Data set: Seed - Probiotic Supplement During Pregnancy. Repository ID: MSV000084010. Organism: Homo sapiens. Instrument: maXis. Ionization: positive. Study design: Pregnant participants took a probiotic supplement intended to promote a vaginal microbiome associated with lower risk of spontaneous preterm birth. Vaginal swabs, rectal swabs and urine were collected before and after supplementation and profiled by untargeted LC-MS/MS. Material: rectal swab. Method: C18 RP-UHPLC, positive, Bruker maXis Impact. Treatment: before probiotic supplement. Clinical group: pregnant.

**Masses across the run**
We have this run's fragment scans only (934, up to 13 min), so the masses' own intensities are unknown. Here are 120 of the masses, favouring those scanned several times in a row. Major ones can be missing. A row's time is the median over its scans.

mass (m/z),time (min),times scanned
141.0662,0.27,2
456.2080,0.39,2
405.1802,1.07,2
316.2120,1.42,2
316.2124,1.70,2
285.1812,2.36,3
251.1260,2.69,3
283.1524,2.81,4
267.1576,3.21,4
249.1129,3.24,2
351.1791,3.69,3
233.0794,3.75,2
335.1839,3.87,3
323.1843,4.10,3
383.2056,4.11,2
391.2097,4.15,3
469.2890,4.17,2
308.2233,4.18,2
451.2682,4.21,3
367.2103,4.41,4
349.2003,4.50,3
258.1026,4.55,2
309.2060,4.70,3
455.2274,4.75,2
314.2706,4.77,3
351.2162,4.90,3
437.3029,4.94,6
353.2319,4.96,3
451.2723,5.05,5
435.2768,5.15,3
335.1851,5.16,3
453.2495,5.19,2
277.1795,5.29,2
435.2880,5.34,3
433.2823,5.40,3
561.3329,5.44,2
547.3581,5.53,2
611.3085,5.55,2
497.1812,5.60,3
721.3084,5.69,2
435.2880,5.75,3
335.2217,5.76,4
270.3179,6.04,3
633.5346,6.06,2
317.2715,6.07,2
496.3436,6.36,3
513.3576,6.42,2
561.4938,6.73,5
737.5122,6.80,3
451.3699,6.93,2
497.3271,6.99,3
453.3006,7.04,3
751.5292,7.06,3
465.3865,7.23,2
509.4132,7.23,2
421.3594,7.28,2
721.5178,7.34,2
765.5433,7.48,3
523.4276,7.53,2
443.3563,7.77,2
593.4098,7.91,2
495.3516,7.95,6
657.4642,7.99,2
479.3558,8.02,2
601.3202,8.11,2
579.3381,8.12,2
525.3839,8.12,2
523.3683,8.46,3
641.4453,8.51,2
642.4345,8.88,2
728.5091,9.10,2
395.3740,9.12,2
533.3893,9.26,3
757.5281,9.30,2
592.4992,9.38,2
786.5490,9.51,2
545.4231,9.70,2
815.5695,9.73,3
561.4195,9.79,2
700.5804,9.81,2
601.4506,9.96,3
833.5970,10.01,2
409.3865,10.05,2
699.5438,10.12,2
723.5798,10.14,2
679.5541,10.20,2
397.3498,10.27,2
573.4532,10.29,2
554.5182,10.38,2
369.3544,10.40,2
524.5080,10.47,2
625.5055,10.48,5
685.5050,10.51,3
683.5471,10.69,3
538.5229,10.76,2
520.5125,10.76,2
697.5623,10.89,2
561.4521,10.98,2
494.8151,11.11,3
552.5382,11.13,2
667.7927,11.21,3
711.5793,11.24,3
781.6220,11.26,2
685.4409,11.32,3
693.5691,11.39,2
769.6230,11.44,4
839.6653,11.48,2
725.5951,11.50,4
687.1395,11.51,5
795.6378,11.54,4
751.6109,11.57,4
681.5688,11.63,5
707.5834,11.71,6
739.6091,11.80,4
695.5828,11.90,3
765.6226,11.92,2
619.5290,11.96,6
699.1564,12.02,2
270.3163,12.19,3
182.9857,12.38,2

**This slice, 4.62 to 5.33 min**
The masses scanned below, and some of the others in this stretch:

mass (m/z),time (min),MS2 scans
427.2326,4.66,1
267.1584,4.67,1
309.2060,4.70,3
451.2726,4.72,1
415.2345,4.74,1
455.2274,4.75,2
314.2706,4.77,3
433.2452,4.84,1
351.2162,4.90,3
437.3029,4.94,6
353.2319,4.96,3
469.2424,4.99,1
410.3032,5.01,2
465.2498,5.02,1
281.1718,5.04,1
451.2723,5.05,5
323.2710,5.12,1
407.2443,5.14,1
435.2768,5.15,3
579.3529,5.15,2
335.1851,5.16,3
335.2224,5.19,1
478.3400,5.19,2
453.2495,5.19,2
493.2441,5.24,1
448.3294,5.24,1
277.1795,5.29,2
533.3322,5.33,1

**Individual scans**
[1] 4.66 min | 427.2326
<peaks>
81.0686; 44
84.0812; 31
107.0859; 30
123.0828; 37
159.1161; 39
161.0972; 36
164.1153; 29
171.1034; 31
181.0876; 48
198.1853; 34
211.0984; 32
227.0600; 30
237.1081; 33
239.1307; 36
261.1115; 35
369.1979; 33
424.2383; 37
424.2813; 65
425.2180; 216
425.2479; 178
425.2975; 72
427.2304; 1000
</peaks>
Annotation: Low-mass fragments fit 123.0828 C8H11O+, 84.0812 C5H10N+. Formula: undetermined. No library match.

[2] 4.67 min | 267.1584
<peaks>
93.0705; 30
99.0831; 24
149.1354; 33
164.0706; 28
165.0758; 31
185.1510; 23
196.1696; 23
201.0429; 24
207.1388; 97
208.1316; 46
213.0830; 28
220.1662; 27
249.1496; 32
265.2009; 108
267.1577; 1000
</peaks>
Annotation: Mass differences fit H2O to 249.1496, C2H4O2 to 207.1388. Formula: undetermined. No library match.

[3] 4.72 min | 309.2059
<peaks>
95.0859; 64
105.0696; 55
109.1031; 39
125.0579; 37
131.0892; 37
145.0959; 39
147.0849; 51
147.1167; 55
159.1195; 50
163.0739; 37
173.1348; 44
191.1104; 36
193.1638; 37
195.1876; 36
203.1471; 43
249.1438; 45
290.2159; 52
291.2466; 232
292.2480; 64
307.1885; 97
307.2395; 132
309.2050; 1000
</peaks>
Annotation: Best ion formula, uncertain: C18H29O4+. This spectrum alone may not be enough to confirm it.

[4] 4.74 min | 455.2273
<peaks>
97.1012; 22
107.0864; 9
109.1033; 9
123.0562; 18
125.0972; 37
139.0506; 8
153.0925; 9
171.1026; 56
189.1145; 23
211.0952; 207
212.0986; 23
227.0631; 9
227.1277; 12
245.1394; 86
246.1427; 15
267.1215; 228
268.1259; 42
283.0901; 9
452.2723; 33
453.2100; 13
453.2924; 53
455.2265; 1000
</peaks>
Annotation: Best ion formula, uncertain: C21H36NaO9+.
Peak formulas, by exact mass:
  455.2265 = C21H36NaO9+ (precursor)
  267.1215 = C12H20NaO5+
  211.0952 = C9H16NaO4+
  189.1145 = C9H17O4+
  171.1026 = C9H15O3+
  125.0972 = C8H13O+
  109.1033 = C8H13+
  97.1012 = C7H13+

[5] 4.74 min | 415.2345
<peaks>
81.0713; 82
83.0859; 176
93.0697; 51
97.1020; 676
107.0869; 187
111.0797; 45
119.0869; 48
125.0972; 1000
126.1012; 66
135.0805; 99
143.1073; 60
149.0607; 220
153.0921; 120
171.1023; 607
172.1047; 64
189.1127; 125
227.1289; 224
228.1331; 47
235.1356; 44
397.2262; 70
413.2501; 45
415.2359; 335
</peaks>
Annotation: The ion is C21H35O8+. Confidence 0.96.
Peak formulas, by exact mass:
  415.2359 = C21H35O8+ (precursor)
  397.2262 = C21H33O7+ (loss of H2O)
  235.1356 = C14H19O3+
  227.1289 = C12H19O4+
  189.1127 = C9H17O4+
  171.1023 = C9H15O3+
  153.0921 = C9H13O2+
  149.0607 = C9H9O2+
  143.1073 = C8H15O2+
  135.0805 = C9H11O+
  125.0972 = C8H13O+
  119.0869 = C9H11+
  111.0797 = C7H11O+
  107.0869 = C8H11+
  97.1020 = C7H13+
  93.0697 = C7H9+
  83.0859 = C6H11+
  81.0713 = C6H9+

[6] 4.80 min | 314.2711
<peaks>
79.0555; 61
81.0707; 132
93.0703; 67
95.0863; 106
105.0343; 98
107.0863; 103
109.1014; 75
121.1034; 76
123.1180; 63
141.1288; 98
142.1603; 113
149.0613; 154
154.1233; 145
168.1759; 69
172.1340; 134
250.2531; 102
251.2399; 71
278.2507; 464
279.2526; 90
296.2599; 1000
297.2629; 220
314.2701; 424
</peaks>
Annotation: Likely formula C18H35NO3 ([M+H]+, ion C18H36NO3+). Confidence 0.82.
Peak formulas, by exact mass:
  314.2701 = C18H36NO3+ (precursor)
  296.2599 = C18H34NO2+ (loss of H2O)
  278.2507 = C18H32NO+ (loss of 2 H2O)
  251.2399 = C17H31O+ (loss of CH5NO2)
  250.2531 = C17H32N+ (loss of CH2O2 + H2O)
  172.1340 = C9H18NO2+
  168.1759 = C11H22N+
  154.1233 = C9H16NO+
  142.1603 = C9H20N+
  141.1288 = C9H17O+
  123.1180 = C9H15+
  121.1034 = C9H13+
  109.1014 = C8H13+
  107.0863 = C8H11+
  105.0343 = C7H5O+
  95.0863 = C7H11+
  93.0703 = C7H9+
  81.0707 = C6H9+
  79.0555 = C6H7+

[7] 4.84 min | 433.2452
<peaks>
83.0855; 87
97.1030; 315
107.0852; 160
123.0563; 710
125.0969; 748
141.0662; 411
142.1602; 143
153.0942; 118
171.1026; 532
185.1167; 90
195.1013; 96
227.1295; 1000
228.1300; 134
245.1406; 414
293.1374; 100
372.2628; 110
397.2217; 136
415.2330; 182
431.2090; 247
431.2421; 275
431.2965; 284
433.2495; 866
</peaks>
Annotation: Best ion formula, uncertain: C21H37O9+.
Peak formulas, by exact mass:
  433.2495 = C21H37O9+ (precursor)
  415.2330 = C21H35O8+ (loss of H2O)
  397.2217 = C21H33O7+ (loss of 2 H2O)
  245.1406 = C12H21O5+
  227.1295 = C12H19O4+
  195.1013 = C11H15O3+
  185.1167 = C10H17O3+
  171.1026 = C9H15O3+
  125.0969 = C8H13O+
  107.0852 = C8H11+
  97.1030 = C7H13+
  83.0855 = C6H11+

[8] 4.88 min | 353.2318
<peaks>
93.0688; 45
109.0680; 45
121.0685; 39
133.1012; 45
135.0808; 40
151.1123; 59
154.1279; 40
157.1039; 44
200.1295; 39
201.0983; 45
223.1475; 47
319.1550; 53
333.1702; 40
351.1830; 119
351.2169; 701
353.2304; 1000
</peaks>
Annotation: Best ion formula, uncertain: C18H34NaO5+. This scan alone may not settle the call.

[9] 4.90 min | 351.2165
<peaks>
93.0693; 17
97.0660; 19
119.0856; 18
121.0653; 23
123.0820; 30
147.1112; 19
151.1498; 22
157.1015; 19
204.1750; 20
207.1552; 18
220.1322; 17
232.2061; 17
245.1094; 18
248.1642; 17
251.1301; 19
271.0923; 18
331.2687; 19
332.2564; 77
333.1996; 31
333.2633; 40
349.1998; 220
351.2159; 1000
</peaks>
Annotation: Best ion formula, uncertain: C18H32NaO5+. This scan alone may not settle the call.

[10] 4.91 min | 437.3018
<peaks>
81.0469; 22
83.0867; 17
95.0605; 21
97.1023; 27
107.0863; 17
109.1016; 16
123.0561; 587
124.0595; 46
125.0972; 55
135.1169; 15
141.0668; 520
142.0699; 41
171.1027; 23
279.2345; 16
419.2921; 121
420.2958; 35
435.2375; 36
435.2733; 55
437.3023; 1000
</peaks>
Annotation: Best ion formula, uncertain: C24H41N2O5+. This scan alone may not settle the call. Confidence 0.69.
Peak formulas, by exact mass:
  437.3023 = C24H41N2O5+ (precursor)
  419.2921 = C24H39N2O4+ (loss of H2O)
  141.0668 = C6H9N2O2+
  125.0972 = C8H13O+
  123.0561 = C6H7N2O+
  97.1023 = C7H13+

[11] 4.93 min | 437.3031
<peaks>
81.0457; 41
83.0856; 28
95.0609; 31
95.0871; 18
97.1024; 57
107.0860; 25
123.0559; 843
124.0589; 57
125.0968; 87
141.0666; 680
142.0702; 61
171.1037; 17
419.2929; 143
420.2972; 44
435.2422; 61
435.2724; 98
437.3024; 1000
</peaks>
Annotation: Likely formula C24H40N2O5 ([M+H]+, ion C24H41N2O5+). This scan alone may not settle the call. Confidence 0.70.
Peak formulas, by exact mass:
  437.3024 = C24H41N2O5+ (precursor)
  419.2929 = C24H39N2O4+ (loss of H2O)
  141.0666 = C6H9N2O2+
  125.0968 = C8H13O+
  123.0559 = C6H7N2O+
  97.1024 = C7H13+
  81.0457 = C4H5N2+

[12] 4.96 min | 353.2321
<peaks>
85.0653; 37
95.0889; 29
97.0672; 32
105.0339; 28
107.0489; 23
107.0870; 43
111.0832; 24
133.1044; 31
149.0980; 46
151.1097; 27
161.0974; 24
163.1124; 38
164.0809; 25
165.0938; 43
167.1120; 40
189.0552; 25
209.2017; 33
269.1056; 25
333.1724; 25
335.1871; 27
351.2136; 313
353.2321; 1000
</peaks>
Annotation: Best ion formula, uncertain: C18H34NaO5+. This scan alone may not settle the call.

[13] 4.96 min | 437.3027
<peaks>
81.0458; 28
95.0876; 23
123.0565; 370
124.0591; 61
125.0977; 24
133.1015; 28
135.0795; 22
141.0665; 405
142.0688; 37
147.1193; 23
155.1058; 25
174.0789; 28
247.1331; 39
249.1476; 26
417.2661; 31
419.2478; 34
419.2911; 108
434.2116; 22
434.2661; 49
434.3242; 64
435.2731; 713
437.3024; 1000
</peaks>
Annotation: Best ion formula, uncertain: C24H41N2O5+. This scan alone may not settle the call. Confidence 0.74.
Peak formulas, by exact mass:
  437.3024 = C24H41N2O5+ (precursor)
  419.2911 = C24H39N2O4+ (loss of H2O)
  141.0665 = C6H9N2O2+
  123.0565 = C6H7N2O+

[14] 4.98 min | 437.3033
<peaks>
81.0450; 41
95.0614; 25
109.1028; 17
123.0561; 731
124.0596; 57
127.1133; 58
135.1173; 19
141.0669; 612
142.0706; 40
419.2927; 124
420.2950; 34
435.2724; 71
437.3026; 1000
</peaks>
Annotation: Best ion formula, uncertain: C24H41N2O5+. This scan alone may not settle the call. Confidence 0.73.
Peak formulas, by exact mass:
  437.3026 = C24H41N2O5+ (precursor)
  419.2927 = C24H39N2O4+ (loss of H2O)
  141.0669 = C6H9N2O2+
  127.1133 = C8H15O+
  123.0561 = C6H7N2O+
  81.0450 = C4H5N2+

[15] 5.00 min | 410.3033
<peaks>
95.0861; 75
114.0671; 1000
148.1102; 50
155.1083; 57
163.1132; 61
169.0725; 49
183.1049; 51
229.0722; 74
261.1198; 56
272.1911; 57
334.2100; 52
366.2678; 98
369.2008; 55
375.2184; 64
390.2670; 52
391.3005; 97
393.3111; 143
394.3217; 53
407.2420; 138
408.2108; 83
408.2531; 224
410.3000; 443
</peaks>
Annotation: Best ion formula, uncertain: C22H40N3O4+. Another ion of the same compound would help confirm this. Confidence 0.70.
Peak formulas, by exact mass:
  410.3000 = C22H40N3O4+ (precursor)
  366.2678 = C21H36NO4+ (loss of CH4N2)
  163.1132 = C11H15O+
  155.1083 = C9H15O2+
  148.1102 = C5H14N3O2+
  114.0671 = C4H8N3O+
  95.0861 = C7H11+

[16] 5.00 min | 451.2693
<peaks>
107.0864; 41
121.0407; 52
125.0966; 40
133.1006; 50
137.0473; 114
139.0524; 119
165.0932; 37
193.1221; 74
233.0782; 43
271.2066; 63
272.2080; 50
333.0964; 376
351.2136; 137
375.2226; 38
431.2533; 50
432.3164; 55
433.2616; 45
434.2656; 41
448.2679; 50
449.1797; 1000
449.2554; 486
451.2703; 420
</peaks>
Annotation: Best ion formula, uncertain: C23H40NaO7+. This spectrum alone may not be enough to confirm it.

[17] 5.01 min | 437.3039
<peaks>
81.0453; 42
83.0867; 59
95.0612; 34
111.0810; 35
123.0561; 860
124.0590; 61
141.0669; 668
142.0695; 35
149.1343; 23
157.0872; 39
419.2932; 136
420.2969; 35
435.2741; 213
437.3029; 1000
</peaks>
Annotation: Likely formula C24H40N2O5 ([M+H]+, ion C24H41N2O5+). This scan alone may not settle the call. Confidence 0.71.
Peak formulas, by exact mass:
  437.3029 = C24H41N2O5+ (precursor)
  419.2932 = C24H39N2O4+ (loss of H2O)
  157.0872 = C8H13O3+
  141.0669 = C6H9N2O2+
  123.0561 = C6H7N2O+
  111.0810 = C7H11O+
  83.0867 = C6H11+
  81.0453 = C4H5N2+

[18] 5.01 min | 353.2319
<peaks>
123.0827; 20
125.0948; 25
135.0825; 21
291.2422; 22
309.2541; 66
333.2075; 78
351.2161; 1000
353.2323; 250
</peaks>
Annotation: Best ion formula, uncertain: C18H34NaO5+. This scan alone may not settle the call.

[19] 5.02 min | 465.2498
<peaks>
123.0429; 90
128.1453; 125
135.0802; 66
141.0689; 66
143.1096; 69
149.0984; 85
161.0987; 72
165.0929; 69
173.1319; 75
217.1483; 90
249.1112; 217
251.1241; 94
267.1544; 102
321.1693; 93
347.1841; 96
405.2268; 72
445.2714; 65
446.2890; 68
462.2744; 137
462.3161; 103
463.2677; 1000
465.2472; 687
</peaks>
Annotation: Low-mass fragments fit 128.1453 C8H18N+. Formula: undetermined. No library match.

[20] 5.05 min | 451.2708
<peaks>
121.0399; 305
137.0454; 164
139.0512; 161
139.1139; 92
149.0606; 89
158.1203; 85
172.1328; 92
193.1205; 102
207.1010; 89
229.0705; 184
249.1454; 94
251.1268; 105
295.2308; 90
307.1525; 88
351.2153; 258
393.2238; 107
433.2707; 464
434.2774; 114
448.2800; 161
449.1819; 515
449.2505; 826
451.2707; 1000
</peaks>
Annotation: Low-mass fragments fit 158.1203 C8H16NO2+. Formula: undetermined. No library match.

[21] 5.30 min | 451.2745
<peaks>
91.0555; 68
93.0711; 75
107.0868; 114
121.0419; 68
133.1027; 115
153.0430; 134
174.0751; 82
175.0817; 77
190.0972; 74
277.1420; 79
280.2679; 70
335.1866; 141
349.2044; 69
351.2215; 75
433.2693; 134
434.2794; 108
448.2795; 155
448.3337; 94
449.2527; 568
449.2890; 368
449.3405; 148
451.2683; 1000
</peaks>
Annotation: Low-mass fragments fit 133.1027 C10H13+, 107.0868 C8H11+, 93.0711 C7H9+, 91.0555 C7H7+. Formula: undetermined. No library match.

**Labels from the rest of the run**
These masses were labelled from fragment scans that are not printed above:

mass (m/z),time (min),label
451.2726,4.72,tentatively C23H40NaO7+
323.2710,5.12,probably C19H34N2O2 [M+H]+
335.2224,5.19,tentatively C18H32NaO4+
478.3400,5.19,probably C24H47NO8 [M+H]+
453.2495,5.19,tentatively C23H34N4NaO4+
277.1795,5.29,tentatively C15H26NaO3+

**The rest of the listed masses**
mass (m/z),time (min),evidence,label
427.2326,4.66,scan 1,unknown
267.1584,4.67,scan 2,unknown
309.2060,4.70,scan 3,tentatively C18H29O4+
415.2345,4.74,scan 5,C21H35O8+
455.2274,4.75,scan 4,tentatively C21H36NaO9+
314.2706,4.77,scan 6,probably C18H35NO3 [M+H]+
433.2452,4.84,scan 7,tentatively C21H37O9+
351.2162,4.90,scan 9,tentatively C18H32NaO5+
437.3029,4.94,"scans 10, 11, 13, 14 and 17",probably C24H40N2O5 [M+H]+
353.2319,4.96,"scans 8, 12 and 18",tentatively C18H34NaO5+
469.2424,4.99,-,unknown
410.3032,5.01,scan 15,tentatively C22H40N3O4+
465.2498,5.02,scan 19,unknown
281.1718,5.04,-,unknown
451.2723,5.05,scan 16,tentatively C23H40NaO7+
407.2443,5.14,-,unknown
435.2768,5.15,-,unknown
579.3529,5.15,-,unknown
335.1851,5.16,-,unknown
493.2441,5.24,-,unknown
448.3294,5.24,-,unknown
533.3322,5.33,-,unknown